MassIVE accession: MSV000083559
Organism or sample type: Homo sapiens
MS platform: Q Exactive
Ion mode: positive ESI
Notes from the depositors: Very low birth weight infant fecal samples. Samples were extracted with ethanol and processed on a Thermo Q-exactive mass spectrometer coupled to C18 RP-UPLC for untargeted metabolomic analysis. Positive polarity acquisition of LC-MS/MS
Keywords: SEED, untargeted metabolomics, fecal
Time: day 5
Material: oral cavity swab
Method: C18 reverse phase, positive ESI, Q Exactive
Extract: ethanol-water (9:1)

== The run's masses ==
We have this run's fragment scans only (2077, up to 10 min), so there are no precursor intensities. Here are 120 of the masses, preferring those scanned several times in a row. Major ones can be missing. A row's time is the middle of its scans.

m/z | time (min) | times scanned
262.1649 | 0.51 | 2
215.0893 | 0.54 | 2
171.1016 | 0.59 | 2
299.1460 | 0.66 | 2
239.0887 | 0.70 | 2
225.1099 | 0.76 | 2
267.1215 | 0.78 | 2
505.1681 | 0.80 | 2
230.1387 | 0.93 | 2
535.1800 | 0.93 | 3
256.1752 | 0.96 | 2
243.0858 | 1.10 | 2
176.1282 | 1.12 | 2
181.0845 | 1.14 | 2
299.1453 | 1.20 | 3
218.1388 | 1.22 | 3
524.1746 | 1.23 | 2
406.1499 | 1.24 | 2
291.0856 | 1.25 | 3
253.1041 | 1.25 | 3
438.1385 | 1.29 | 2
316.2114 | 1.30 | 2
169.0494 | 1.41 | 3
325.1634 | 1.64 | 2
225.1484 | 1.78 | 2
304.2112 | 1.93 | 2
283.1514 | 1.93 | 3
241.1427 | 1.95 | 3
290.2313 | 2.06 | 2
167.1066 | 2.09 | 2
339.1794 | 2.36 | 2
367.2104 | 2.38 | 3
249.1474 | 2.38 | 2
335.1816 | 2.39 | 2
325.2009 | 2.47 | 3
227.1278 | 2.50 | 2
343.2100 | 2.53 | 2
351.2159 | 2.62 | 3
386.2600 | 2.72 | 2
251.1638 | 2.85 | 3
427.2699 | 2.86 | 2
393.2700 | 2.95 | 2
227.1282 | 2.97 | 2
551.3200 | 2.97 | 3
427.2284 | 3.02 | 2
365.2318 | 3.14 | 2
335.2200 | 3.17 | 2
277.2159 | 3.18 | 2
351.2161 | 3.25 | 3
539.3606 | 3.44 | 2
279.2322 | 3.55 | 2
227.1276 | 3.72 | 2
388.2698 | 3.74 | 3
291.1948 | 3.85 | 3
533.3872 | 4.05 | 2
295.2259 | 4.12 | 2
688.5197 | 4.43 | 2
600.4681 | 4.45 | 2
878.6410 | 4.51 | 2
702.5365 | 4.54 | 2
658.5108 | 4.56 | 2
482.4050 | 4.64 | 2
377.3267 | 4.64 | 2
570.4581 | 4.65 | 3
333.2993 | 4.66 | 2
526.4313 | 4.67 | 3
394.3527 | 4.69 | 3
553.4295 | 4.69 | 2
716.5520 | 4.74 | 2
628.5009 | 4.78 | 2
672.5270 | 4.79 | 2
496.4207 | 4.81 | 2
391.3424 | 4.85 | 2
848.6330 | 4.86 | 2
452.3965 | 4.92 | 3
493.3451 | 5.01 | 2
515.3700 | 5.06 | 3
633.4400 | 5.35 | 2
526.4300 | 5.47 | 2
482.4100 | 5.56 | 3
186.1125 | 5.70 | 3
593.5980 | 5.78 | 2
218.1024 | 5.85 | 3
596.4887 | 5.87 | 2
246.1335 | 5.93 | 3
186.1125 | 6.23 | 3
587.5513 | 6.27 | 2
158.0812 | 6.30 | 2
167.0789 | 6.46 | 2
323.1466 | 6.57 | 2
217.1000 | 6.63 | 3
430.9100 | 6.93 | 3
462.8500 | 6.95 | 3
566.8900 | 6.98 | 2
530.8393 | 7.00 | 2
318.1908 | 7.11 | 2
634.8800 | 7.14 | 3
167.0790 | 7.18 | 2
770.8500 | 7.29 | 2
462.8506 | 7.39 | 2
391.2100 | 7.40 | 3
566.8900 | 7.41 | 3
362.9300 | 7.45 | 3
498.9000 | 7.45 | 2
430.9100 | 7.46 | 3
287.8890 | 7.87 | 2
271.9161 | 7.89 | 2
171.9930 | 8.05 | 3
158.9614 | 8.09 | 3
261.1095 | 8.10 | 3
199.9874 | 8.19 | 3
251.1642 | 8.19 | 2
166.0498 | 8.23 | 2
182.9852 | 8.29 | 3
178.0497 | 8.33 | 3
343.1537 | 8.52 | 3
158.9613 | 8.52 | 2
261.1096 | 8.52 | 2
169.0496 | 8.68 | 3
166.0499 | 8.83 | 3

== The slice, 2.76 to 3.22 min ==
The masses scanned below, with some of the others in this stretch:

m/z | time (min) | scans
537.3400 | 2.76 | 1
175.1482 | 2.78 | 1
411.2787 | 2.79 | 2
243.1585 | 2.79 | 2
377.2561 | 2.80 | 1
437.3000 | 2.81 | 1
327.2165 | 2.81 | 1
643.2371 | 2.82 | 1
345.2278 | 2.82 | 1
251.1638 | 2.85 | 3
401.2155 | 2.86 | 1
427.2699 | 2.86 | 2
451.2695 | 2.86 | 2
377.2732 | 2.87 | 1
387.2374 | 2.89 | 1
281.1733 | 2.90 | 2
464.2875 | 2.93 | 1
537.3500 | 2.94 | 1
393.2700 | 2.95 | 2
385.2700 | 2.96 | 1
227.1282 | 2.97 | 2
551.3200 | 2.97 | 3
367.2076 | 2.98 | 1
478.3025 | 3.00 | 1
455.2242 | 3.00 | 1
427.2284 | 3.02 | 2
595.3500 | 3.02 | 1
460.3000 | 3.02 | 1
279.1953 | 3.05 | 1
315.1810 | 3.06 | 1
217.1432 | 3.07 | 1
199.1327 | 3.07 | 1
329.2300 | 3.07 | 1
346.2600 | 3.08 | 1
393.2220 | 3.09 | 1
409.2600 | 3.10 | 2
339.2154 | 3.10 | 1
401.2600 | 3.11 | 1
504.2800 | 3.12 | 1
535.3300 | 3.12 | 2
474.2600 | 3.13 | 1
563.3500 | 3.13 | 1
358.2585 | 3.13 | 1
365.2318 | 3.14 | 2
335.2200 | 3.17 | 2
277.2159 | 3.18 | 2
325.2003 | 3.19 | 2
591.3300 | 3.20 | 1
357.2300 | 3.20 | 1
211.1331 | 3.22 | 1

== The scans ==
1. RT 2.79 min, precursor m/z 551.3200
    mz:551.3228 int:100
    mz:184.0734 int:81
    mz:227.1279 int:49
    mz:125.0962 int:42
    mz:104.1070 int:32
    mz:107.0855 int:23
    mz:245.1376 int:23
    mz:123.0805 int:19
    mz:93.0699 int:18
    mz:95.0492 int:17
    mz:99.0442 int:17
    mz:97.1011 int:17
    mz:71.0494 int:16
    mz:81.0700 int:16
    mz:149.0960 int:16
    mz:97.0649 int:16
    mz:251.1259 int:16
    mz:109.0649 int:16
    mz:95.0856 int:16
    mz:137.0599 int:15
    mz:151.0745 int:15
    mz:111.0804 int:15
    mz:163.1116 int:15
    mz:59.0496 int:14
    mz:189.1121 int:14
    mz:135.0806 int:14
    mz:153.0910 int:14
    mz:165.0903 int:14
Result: Low-mass fragments fit 111.0804 C7H11O+, 109.0649 C7H9O+, 107.0855 C8H11+, 104.1070 C5H14NO+, 99.0442 C5H7O2+, 97.1011 C7H13+, 97.0649 C6H9O+, 95.0856 C7H11+, 95.0492 C6H7O+, 93.0699 C7H9+, 81.0700 C6H9+, 71.0494 C4H7O+, 59.0496 C3H7O+. Possible markers: 104.1070 (choline).

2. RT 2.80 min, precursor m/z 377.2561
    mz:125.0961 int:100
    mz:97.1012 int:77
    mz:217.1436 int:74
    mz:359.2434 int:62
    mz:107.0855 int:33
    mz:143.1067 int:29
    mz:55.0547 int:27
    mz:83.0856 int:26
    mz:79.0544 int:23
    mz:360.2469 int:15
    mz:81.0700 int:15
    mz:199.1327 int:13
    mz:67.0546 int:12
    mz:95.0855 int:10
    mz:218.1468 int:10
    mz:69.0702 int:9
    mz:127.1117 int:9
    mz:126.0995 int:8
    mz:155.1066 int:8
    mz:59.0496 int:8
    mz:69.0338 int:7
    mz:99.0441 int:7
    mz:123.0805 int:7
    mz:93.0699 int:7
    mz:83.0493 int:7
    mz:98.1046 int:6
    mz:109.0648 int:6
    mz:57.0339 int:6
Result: Candidate ion formulas, none certain: C18H38N2O4P+, score 0.08. Low-mass fragments fit 143.1067 C8H15O2+, 127.1117 C8H15O+, 109.0648 C7H9O+, 107.0855 C8H11+, 99.0441 C5H7O2+, 97.1012 C7H13+, 95.0855 C7H11+, 93.0699 C7H9+, 83.0856 C6H11+, 83.0493 C5H7O+, 81.0700 C6H9+, 79.0544 C6H7+, 69.0702 C5H9+, 69.0338 C4H5O+, 67.0546 C5H7+, 59.0496 C3H7O+, 57.0339 C3H5O+, 55.0547 C4H7+.

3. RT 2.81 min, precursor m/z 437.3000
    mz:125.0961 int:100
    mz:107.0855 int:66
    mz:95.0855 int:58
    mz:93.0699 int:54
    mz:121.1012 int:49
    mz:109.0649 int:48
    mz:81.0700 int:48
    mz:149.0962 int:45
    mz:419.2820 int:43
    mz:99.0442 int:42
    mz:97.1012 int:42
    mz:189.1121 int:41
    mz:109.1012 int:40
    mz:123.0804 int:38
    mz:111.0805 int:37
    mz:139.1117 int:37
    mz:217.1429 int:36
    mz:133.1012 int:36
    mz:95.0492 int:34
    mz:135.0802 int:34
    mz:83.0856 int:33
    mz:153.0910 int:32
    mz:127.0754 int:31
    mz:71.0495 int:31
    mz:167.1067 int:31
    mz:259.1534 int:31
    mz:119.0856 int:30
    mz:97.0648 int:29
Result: Low-mass fragments fit 139.1117 C9H15O+, 127.0754 C7H11O2+, 119.0856 C9H11+, 111.0805 C7H11O+, 109.1012 C8H13+, 109.0649 C7H9O+, 107.0855 C8H11+, 99.0442 C5H7O2+, 97.1012 C7H13+, 97.0648 C6H9O+, 95.0855 C7H11+, 95.0492 C6H7O+, 93.0699 C7H9+, 83.0856 C6H11+, 81.0700 C6H9+, 71.0495 C4H7O+.

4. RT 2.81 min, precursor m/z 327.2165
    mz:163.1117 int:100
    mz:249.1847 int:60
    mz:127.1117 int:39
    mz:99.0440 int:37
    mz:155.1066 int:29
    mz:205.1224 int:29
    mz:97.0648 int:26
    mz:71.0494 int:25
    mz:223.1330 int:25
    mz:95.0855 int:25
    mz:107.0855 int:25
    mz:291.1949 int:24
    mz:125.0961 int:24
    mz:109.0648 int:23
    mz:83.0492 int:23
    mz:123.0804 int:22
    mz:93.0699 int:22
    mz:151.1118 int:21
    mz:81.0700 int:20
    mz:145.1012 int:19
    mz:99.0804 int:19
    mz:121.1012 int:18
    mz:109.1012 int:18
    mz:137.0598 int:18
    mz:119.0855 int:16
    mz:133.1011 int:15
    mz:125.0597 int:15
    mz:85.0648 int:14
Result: C18H31O5+; most likely C18H30O5 as [M+H]+. No structure assigned. (p = 0.83).
Peak formulas, by exact mass:
  291.1949 C18H27O3+ loss of 2 H2O
  249.1847 C16H25O2+ loss of C2H6O3
  223.1330 C13H19O3+ loss of C5H12O2
  163.1117 C11H15O+ loss of C7H16O4
  155.1066 C9H15O2+ loss of C9H16O3
  151.1118 C10H15O+ loss of C8H16O4
  145.1012 C11H13+
  137.0598 C8H9O2+ loss of C10H22O3
  127.1117 C8H15O+
  125.0597 C7H9O2+
  119.0855 C9H11+
  109.1012 C8H13+
  109.0648 C7H9O+
  107.0855 C8H11+
  99.0804 C6H11O+
  99.0440 C5H7O2+
  97.0648 C6H9O+
  95.0855 C7H11+
  93.0699 C7H9+
  85.0648 C5H9O+
  83.0492 C5H7O+
  81.0700 C6H9+
  71.0494 C4H7O+

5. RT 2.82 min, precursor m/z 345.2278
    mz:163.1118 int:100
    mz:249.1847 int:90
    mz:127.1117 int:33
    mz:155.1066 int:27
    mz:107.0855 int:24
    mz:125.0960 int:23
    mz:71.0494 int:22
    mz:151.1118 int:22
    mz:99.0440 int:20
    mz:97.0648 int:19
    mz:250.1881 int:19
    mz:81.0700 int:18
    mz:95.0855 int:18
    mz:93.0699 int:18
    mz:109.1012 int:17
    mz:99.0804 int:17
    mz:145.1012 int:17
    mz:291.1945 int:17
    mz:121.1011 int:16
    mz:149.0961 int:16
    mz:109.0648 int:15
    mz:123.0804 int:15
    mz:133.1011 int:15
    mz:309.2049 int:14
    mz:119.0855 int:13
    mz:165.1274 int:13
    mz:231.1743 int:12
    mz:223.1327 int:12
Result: C18H33O6+; most likely C18H32O6 as [M+H]+. No structure assigned. (p = 0.84).
Peak formulas, by exact mass:
  309.2049 C18H29O4+ loss of 2 H2O
  291.1945 C18H27O3+ loss of 3 H2O
  249.1847 C16H25O2+
  231.1743 C16H23O+
  165.1274 C11H17O+ loss of C7H16O5
  163.1118 C11H15O+
  155.1066 C9H15O2+ loss of C9H18O4
  151.1118 C10H15O+ loss of C8H18O5
  145.1012 C11H13+
  127.1117 C8H15O+
  119.0855 C9H11+
  109.1012 C8H13+
  109.0648 C7H9O+
  107.0855 C8H11+
  99.0804 C6H11O+
  99.0440 C5H7O2+
  97.0648 C6H9O+
  95.0855 C7H11+
  93.0699 C7H9+
  81.0700 C6H9+
  71.0494 C4H7O+
Structure candidates for C18H32O6 [M+H]+, most likely first:
  delta10-13-PhytoF, CCC1OC(C(O)C=CC(O)CCCCCCCC(=O)O)CC1O: 0.06
  delta14-9-PhytoF, CCC(O)C=CC(O)C1CC(O)C(CCCCCCCC(=O)O)O1: 0.04
  none of these: 0.90

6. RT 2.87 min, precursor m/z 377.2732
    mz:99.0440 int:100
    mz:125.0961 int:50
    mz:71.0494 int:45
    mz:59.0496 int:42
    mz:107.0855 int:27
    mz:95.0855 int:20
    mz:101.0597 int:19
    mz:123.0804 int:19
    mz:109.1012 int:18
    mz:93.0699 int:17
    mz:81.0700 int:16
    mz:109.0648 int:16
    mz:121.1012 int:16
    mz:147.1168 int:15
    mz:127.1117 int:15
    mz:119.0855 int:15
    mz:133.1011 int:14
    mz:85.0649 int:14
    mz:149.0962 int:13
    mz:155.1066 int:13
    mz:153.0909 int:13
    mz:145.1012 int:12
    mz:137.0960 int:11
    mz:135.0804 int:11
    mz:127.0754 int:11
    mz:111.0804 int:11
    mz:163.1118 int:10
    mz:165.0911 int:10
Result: Candidate ion formulas, none certain: C20H41O4S+, score 0.37. Low-mass fragments fit 163.1118 C11H15O+, 147.1168 C11H15+, 145.1012 C11H13+, 127.1117 C8H15O+, 127.0754 C7H11O2+, 119.0855 C9H11+, 111.0804 C7H11O+, 109.1012 C8H13+, 109.0648 C7H9O+, 107.0855 C8H11+, 99.0440 C5H7O2+, 95.0855 C7H11+, 93.0699 C7H9+, 85.0649 C5H9O+, 81.0700 C6H9+, 71.0494 C4H7O+, 59.0496 C3H7O+.

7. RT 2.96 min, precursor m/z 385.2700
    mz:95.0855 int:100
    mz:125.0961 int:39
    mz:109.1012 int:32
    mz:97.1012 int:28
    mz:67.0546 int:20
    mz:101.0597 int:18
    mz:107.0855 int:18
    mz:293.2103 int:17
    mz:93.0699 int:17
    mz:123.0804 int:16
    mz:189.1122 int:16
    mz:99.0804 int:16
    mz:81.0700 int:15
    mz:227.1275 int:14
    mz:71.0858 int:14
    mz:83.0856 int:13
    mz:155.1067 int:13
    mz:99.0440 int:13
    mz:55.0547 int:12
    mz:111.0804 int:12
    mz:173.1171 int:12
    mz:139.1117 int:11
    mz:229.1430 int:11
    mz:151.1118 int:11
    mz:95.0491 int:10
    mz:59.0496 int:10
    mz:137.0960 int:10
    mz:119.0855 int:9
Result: Ion formula probably C20H37N2O5+. This ion alone may not settle the call. (p = 0.87).
Peak formulas, by exact mass:
  293.2103 C18H29O3+ loss of C2H8N2O2
  229.1430 C12H21O4+ loss of C8H16N2O
  227.1275 C12H19O4+ loss of C8H18N2O
  189.1122 C9H17O4+ loss of C11H20N2O
  173.1171 C9H17O3+
  155.1067 C9H15O2+
  151.1118 C10H15O+
  139.1117 C9H15O+
  137.0960 C9H13O+
  119.0855 C9H11+
  111.0804 C7H11O+
  109.1012 C8H13+
  107.0855 C8H11+
  101.0597 C5H9O2+
  99.0804 C6H11O+
  99.0440 C5H7O2+
  97.1012 C7H13+
  95.0855 C7H11+
  95.0491 C6H7O+
  93.0699 C7H9+
  83.0856 C6H11+
  81.0700 C6H9+
  71.0858 C5H11+
  67.0546 C5H7+
  59.0496 C3H7O+
  55.0547 C4H7+

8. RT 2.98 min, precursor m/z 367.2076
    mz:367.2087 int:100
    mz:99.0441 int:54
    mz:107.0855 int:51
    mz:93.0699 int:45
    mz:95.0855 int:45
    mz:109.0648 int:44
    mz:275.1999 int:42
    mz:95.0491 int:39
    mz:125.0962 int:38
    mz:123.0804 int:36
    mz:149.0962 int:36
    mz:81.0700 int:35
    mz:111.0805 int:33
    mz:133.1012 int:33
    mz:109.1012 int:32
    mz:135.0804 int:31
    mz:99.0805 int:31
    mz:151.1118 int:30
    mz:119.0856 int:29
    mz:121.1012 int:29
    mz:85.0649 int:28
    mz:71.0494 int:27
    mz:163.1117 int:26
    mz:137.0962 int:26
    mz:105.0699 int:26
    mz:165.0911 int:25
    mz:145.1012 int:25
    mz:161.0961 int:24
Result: Ion formula probably C18H32NaO6+. This scan alone may not settle the call. (p = 0.69).
Peak formulas, by exact mass:
  367.2087 C18H32NaO6+ precursor
  275.1999 C18H27O2+
  165.0911 C10H13O2+
  163.1117 C11H15O+
  161.0961 C11H13O+
  151.1118 C10H15O+
  145.1012 C11H13+
  137.0962 C9H13O+
  119.0856 C9H11+
  111.0805 C7H11O+
  109.1012 C8H13+
  109.0648 C7H9O+
  107.0855 C8H11+
  105.0699 C8H9+
  99.0805 C6H11O+
  99.0441 C5H7O2+
  95.0855 C7H11+
  95.0491 C6H7O+
  93.0699 C7H9+
  85.0649 C5H9O+
  81.0700 C6H9+
  71.0494 C4H7O+

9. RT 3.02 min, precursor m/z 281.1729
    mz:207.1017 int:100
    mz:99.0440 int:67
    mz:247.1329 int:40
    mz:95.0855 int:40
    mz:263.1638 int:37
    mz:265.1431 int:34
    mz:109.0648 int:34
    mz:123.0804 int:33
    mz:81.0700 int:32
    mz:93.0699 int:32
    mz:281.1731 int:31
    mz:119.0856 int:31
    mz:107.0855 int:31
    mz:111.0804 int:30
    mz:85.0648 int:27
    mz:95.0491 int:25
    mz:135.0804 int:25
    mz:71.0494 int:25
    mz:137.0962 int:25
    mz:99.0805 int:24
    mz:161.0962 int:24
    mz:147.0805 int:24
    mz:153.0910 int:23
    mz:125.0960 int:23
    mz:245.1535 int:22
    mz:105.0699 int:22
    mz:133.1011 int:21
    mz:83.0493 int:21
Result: Ion formula probably C16H25O4+. (p = 0.77).
Peak formulas, by exact mass:
  281.1731 C16H25O4+ precursor
  265.1431 C15H21O4+ loss of CH4
  263.1638 C16H23O3+ loss of H2O
  247.1329 C15H19O3+
  245.1535 C16H21O2+ loss of 2 H2O
  207.1017 C12H15O3+ loss of C4H10O
  161.0962 C11H13O+ loss of C5H12O3
  153.0910 C9H13O2+ loss of C7H12O2
  147.0805 C10H11O+ loss of C6H14O3
  137.0962 C9H13O+ loss of C7H12O3
  119.0856 C9H11+ loss of C7H14O4
  111.0804 C7H11O+ loss of C9H14O3
  109.0648 C7H9O+ loss of C9H16O3
  107.0855 C8H11+ loss of C8H14O4
  105.0699 C8H9+ loss of C8H16O4
  99.0805 C6H11O+ loss of C10H14O3
  99.0440 C5H7O2+ loss of C11H18O2
  95.0855 C7H11+ loss of C9H14O4
  95.0491 C6H7O+ loss of C10H18O3
  93.0699 C7H9+ loss of C9H16O4
  85.0648 C5H9O+ loss of C11H16O3
  83.0493 C5H7O+ loss of C11H18O3
  81.0700 C6H9+
  71.0494 C4H7O+

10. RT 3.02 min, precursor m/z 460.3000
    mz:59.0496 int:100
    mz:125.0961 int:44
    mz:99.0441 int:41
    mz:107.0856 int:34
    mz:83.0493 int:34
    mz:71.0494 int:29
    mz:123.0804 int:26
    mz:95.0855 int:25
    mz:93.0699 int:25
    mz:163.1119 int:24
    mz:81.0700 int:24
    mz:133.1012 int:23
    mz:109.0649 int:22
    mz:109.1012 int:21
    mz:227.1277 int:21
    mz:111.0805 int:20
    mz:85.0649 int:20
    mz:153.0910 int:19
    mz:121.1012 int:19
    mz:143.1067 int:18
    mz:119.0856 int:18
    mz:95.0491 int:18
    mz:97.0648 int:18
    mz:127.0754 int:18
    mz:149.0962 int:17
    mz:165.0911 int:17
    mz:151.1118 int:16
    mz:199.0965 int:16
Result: Low-mass fragments fit 163.1119 C11H15O+, 151.1118 C10H15O+, 143.1067 C8H15O2+, 127.0754 C7H11O2+, 119.0856 C9H11+, 111.0805 C7H11O+, 109.1012 C8H13+, 109.0649 C7H9O+, 107.0856 C8H11+, 99.0441 C5H7O2+, 97.0648 C6H9O+, 95.0855 C7H11+, 95.0491 C6H7O+, 93.0699 C7H9+, 85.0649 C5H9O+, 83.0493 C5H7O+, 81.0700 C6H9+, 71.0494 C4H7O+, 59.0496 C3H7O+.

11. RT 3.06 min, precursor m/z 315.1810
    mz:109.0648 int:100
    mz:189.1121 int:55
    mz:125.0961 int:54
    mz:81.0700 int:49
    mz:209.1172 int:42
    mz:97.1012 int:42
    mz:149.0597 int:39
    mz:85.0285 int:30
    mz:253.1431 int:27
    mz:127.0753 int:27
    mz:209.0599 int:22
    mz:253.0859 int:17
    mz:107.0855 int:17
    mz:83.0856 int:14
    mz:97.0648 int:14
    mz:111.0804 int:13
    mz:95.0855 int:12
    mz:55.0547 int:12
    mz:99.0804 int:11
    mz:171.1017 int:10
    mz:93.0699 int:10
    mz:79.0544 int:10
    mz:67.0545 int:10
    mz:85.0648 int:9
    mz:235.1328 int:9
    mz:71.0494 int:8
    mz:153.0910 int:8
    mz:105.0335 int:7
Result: C16H27O6+; most likely C16H26O6 as [M+H]+. No structure assigned. (p = 0.78).
Peak formulas, by exact mass:
  253.1431 C14H21O4+ loss of C2H6O2
  235.1328 C14H19O3+
  209.1172 C12H17O3+ loss of C4H10O3
  189.1121 C9H17O4+ loss of C7H10O2
  171.1017 C9H15O3+ loss of C7H12O3
  153.0910 C9H13O2+ loss of C7H14O4
  149.0597 C9H9O2+
  127.0753 C7H11O2+ loss of C9H16O4
  111.0804 C7H11O+
  109.0648 C7H9O+
  107.0855 C8H11+
  105.0335 C7H5O+
  99.0804 C6H11O+
  97.1012 C7H13+
  97.0648 C6H9O+
  95.0855 C7H11+
  93.0699 C7H9+
  85.0648 C5H9O+
  85.0285 C4H5O2+
  83.0856 C6H11+
  81.0700 C6H9+
  79.0544 C6H7+
  71.0494 C4H7O+
  67.0545 C5H7+
  55.0547 C4H7+

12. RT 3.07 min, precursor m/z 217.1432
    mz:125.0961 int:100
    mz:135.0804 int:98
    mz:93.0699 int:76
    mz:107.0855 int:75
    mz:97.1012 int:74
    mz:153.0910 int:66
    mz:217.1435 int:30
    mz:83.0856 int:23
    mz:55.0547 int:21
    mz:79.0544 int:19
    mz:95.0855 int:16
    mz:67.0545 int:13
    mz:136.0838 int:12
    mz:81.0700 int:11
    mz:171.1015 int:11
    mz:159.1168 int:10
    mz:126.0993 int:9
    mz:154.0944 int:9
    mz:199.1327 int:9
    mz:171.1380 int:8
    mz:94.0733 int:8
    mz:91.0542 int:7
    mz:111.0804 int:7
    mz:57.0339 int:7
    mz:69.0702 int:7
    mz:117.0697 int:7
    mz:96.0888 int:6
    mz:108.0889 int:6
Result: The ion is C11H21O4+. (p = 1.00).
Peak formulas, by exact mass:
  217.1435 C11H21O4+ precursor
  199.1327 C11H19O3+ loss of H2O
  171.1380 C10H19O2+ loss of CH2O2
  171.1015 C9H15O3+ loss of C2H6O
  153.0910 C9H13O2+
  117.0697 C9H9+
  111.0804 C7H11O+ loss of C4H10O3
  107.0855 C8H11+
  97.1012 C7H13+ loss of C4H8O4
  95.0855 C7H11+ loss of C4H10O4
  93.0699 C7H9+
  91.0542 C7H7+
  83.0856 C6H11+ loss of C5H10O4
  81.0700 C6H9+ loss of C5H12O4
  79.0544 C6H7+
  69.0702 C5H9+ loss of C6H12O4
  67.0545 C5H7+ loss of C6H14O4
  57.0339 C3H5O+ loss of C8H16O3
  55.0547 C4H7+ loss of C7H14O4

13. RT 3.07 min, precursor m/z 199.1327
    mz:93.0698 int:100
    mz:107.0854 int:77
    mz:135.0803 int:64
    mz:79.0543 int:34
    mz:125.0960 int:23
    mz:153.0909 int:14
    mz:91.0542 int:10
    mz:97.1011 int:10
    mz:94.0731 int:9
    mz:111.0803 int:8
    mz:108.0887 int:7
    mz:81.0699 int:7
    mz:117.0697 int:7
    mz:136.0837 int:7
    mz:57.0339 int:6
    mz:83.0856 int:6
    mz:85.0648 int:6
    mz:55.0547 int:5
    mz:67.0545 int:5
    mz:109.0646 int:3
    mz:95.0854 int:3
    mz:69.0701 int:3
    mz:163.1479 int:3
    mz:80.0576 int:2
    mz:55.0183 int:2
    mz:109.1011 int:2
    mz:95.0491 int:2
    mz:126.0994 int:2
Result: The ion is C11H19O3+. (p = 1.00).
Peak formulas, by exact mass:
  153.0909 C9H13O2+ loss of C2H6O
  117.0697 C9H9+
  111.0803 C7H11O+ loss of C4H8O2
  107.0854 C8H11+ loss of C3H8O3
  97.1011 C7H13+ loss of C4H6O3
  93.0698 C7H9+ loss of C4H10O3
  91.0542 C7H7+
  85.0648 C5H9O+ loss of C6H10O2
  83.0856 C6H11+ loss of C5H8O3
  81.0699 C6H9+ loss of C5H10O3
  79.0543 C6H7+ loss of C5H12O3
  67.0545 C5H7+ loss of C6H12O3
  57.0339 C3H5O+ loss of C8H14O2
  55.0547 C4H7+ loss of C7H12O3

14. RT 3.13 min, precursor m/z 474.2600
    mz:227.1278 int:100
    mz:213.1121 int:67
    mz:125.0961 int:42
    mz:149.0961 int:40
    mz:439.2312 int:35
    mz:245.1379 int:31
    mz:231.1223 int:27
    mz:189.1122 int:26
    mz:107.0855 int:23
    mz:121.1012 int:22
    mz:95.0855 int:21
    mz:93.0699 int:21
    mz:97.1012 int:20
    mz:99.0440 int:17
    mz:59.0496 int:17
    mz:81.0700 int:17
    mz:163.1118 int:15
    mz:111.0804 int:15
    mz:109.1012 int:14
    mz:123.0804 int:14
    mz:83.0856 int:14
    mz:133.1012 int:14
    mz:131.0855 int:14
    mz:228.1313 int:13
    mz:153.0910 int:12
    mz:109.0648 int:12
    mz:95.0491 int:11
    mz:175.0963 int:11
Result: Ion formula probably C21H42NNaO7P+. The call may need more than this one scan. (p = 0.74).
Peak formulas, by exact mass:
  227.1278 C12H19O4+
  213.1121 C11H17O4+
  189.1122 C9H17O4+
  175.0963 C8H15O4+
  163.1118 C11H15O+
  153.0910 C9H13O2+
  131.0855 C10H11+
  111.0804 C7H11O+
  109.1012 C8H13+
  109.0648 C7H9O+
  107.0855 C8H11+
  99.0440 C5H7O2+
  97.1012 C7H13+
  95.0855 C7H11+
  95.0491 C6H7O+
  93.0699 C7H9+
  83.0856 C6H11+
  81.0700 C6H9+
  59.0496 C3H7O+

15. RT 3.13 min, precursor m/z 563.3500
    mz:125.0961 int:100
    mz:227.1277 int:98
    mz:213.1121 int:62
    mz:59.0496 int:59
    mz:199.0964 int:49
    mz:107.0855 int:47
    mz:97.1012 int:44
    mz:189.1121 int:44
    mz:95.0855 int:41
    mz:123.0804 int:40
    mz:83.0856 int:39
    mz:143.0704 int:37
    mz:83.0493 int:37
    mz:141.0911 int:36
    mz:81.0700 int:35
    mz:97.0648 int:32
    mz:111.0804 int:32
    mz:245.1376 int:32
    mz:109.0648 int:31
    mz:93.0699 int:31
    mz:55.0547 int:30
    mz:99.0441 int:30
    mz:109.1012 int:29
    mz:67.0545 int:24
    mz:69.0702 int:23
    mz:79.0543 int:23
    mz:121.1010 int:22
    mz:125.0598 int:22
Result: Candidate ion formulas, none certain: C32H52O6P+, score 0.38. Low-mass fragments fit 143.0704 C7H11O3+, 141.0911 C8H13O2+, 125.0598 C7H9O2+, 111.0804 C7H11O+, 109.1012 C8H13+, 109.0648 C7H9O+, 107.0855 C8H11+, 99.0441 C5H7O2+, 97.1012 C7H13+, 97.0648 C6H9O+, 95.0855 C7H11+, 93.0699 C7H9+, 83.0856 C6H11+, 83.0493 C5H7O+, 81.0700 C6H9+, 79.0543 C6H7+, 69.0702 C5H9+, 67.0545 C5H7+, 59.0496 C3H7O+, 55.0547 C4H7+.

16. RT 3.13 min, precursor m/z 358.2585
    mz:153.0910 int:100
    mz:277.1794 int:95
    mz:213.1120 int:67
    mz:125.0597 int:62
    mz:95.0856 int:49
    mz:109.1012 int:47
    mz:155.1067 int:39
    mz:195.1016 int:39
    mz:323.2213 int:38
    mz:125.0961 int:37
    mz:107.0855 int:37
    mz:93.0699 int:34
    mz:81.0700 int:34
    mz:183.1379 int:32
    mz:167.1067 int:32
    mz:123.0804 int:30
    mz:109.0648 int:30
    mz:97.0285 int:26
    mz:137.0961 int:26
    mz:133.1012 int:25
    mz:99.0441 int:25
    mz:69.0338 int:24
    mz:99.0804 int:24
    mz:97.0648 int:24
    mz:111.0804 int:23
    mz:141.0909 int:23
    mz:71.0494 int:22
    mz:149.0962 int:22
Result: C19H36NO5+; most likely C19H32O5 as [M+NH4]+. No structure assigned. (p = 0.71).
Peak formulas, by exact mass:
  323.2213 C19H31O4+ loss of H2O + NH3
  277.1794 C17H25O3+
  213.1120 C11H17O4+ loss of C8H19NO
  195.1016 C11H15O3+
  183.1379 C11H19O2+ loss of C8H17NO3
  167.1067 C10H15O2+ loss of C9H21NO3
  155.1067 C9H15O2+
  153.0910 C9H13O2+
  141.0909 C8H13O2+
  137.0961 C9H13O+
  125.0597 C7H9O2+
  111.0804 C7H11O+
  109.1012 C8H13+
  109.0648 C7H9O+
  107.0855 C8H11+
  99.0804 C6H11O+
  99.0441 C5H7O2+
  97.0648 C6H9O+
  97.0285 C5H5O2+
  95.0856 C7H11+
  93.0699 C7H9+
  81.0700 C6H9+
  71.0494 C4H7O+
  69.0338 C4H5O+

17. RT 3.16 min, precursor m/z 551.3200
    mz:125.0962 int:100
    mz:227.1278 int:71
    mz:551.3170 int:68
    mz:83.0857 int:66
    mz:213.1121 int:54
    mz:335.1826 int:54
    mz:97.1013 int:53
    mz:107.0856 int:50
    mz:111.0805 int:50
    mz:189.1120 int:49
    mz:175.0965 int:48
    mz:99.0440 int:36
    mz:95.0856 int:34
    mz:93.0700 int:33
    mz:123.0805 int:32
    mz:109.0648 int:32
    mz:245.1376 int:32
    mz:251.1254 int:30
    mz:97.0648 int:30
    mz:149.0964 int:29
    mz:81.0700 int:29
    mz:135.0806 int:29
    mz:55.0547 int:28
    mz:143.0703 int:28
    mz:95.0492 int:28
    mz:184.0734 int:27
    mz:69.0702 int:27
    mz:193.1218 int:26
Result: Candidate ion formulas, none certain: C28H48NaO9+, score 0.11. Low-mass fragments fit 143.0703 C7H11O3+, 111.0805 C7H11O+, 109.0648 C7H9O+, 107.0856 C8H11+, 99.0440 C5H7O2+, 97.1013 C7H13+, 97.0648 C6H9O+, 95.0856 C7H11+, 95.0492 C6H7O+, 93.0700 C7H9+, 83.0857 C6H11+, 81.0700 C6H9+, 69.0702 C5H9+, 55.0547 C4H7+.

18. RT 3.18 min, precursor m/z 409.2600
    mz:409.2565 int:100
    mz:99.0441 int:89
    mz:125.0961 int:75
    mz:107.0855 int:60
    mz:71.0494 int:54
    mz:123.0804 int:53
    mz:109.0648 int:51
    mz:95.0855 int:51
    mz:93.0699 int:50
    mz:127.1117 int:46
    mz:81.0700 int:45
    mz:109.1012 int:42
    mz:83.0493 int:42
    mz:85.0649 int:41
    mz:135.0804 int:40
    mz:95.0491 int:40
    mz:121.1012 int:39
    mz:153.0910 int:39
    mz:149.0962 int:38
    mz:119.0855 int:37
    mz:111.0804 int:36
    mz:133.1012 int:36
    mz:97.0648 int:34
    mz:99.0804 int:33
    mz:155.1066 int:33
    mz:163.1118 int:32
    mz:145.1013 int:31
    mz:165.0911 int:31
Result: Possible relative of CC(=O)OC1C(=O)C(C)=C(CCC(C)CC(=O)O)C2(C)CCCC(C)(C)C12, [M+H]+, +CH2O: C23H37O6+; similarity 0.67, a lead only. Candidate ion formulas, none certain: C24H33N4O2+, score 0.38; C23H37O6+, score 0.15. Low-mass fragments fit 163.1118 C11H15O+, 145.1013 C11H13+, 127.1117 C8H15O+, 119.0855 C9H11+, 111.0804 C7H11O+, 109.1012 C8H13+, 107.0855 C8H11+, 99.0441 C5H7O2+, 97.0648 C6H9O+, 95.0855 C7H11+, 95.0491 C6H7O+, 93.0699 C7H9+, 85.0649 C5H9O+, 83.0493 C5H7O+, 81.0700 C6H9+, 71.0494 C4H7O+.

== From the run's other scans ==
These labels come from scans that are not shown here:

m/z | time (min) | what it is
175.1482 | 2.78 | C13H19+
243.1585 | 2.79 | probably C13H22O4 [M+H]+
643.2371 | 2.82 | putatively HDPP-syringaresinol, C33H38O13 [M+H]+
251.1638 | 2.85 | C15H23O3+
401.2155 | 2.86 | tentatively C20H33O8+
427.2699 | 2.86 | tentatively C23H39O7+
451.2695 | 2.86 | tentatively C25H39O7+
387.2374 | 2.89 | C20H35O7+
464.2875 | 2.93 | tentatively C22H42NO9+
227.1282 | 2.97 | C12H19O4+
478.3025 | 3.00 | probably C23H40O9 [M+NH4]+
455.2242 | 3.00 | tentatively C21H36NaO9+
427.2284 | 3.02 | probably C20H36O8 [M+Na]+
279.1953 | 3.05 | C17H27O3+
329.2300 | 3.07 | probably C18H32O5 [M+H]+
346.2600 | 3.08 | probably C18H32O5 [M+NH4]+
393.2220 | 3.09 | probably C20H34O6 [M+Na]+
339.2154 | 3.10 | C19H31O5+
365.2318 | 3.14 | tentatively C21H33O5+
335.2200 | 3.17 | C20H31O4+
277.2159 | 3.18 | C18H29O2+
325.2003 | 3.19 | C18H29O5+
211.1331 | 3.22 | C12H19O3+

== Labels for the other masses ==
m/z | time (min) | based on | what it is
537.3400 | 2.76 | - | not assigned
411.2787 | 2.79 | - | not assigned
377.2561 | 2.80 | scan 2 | not assigned
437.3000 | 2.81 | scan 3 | not assigned
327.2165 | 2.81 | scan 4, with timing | probably [M+H-H2O]+ of the molecule that gives 345.2278 (C18H32O6)
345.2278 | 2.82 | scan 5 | probably C18H32O6 [M+H]+
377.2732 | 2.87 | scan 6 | not assigned
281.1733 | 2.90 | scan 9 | tentatively C16H25O4+
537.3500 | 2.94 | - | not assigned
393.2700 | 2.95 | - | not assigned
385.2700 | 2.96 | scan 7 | tentatively C20H37N2O5+
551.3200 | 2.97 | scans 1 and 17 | not assigned
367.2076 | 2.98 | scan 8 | tentatively C18H32NaO6+
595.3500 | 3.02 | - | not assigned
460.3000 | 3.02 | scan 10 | not assigned
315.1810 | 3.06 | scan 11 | probably C16H26O6 [M+H]+
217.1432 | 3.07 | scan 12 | C11H21O4+
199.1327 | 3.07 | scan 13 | C11H19O3+
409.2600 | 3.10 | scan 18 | not assigned
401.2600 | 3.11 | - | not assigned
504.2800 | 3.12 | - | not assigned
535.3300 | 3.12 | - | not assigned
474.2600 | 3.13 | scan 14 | tentatively C21H42NNaO7P+
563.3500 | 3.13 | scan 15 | not assigned
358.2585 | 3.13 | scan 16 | probably C19H32O5 [M+NH4]+
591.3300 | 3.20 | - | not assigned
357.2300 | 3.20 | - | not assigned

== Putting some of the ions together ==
- At 2.82 min, 2 masses probably come from one molecule, C18H32O6: 345.2278 [M+H]+ and 327.2165 [M+H-H2O]+.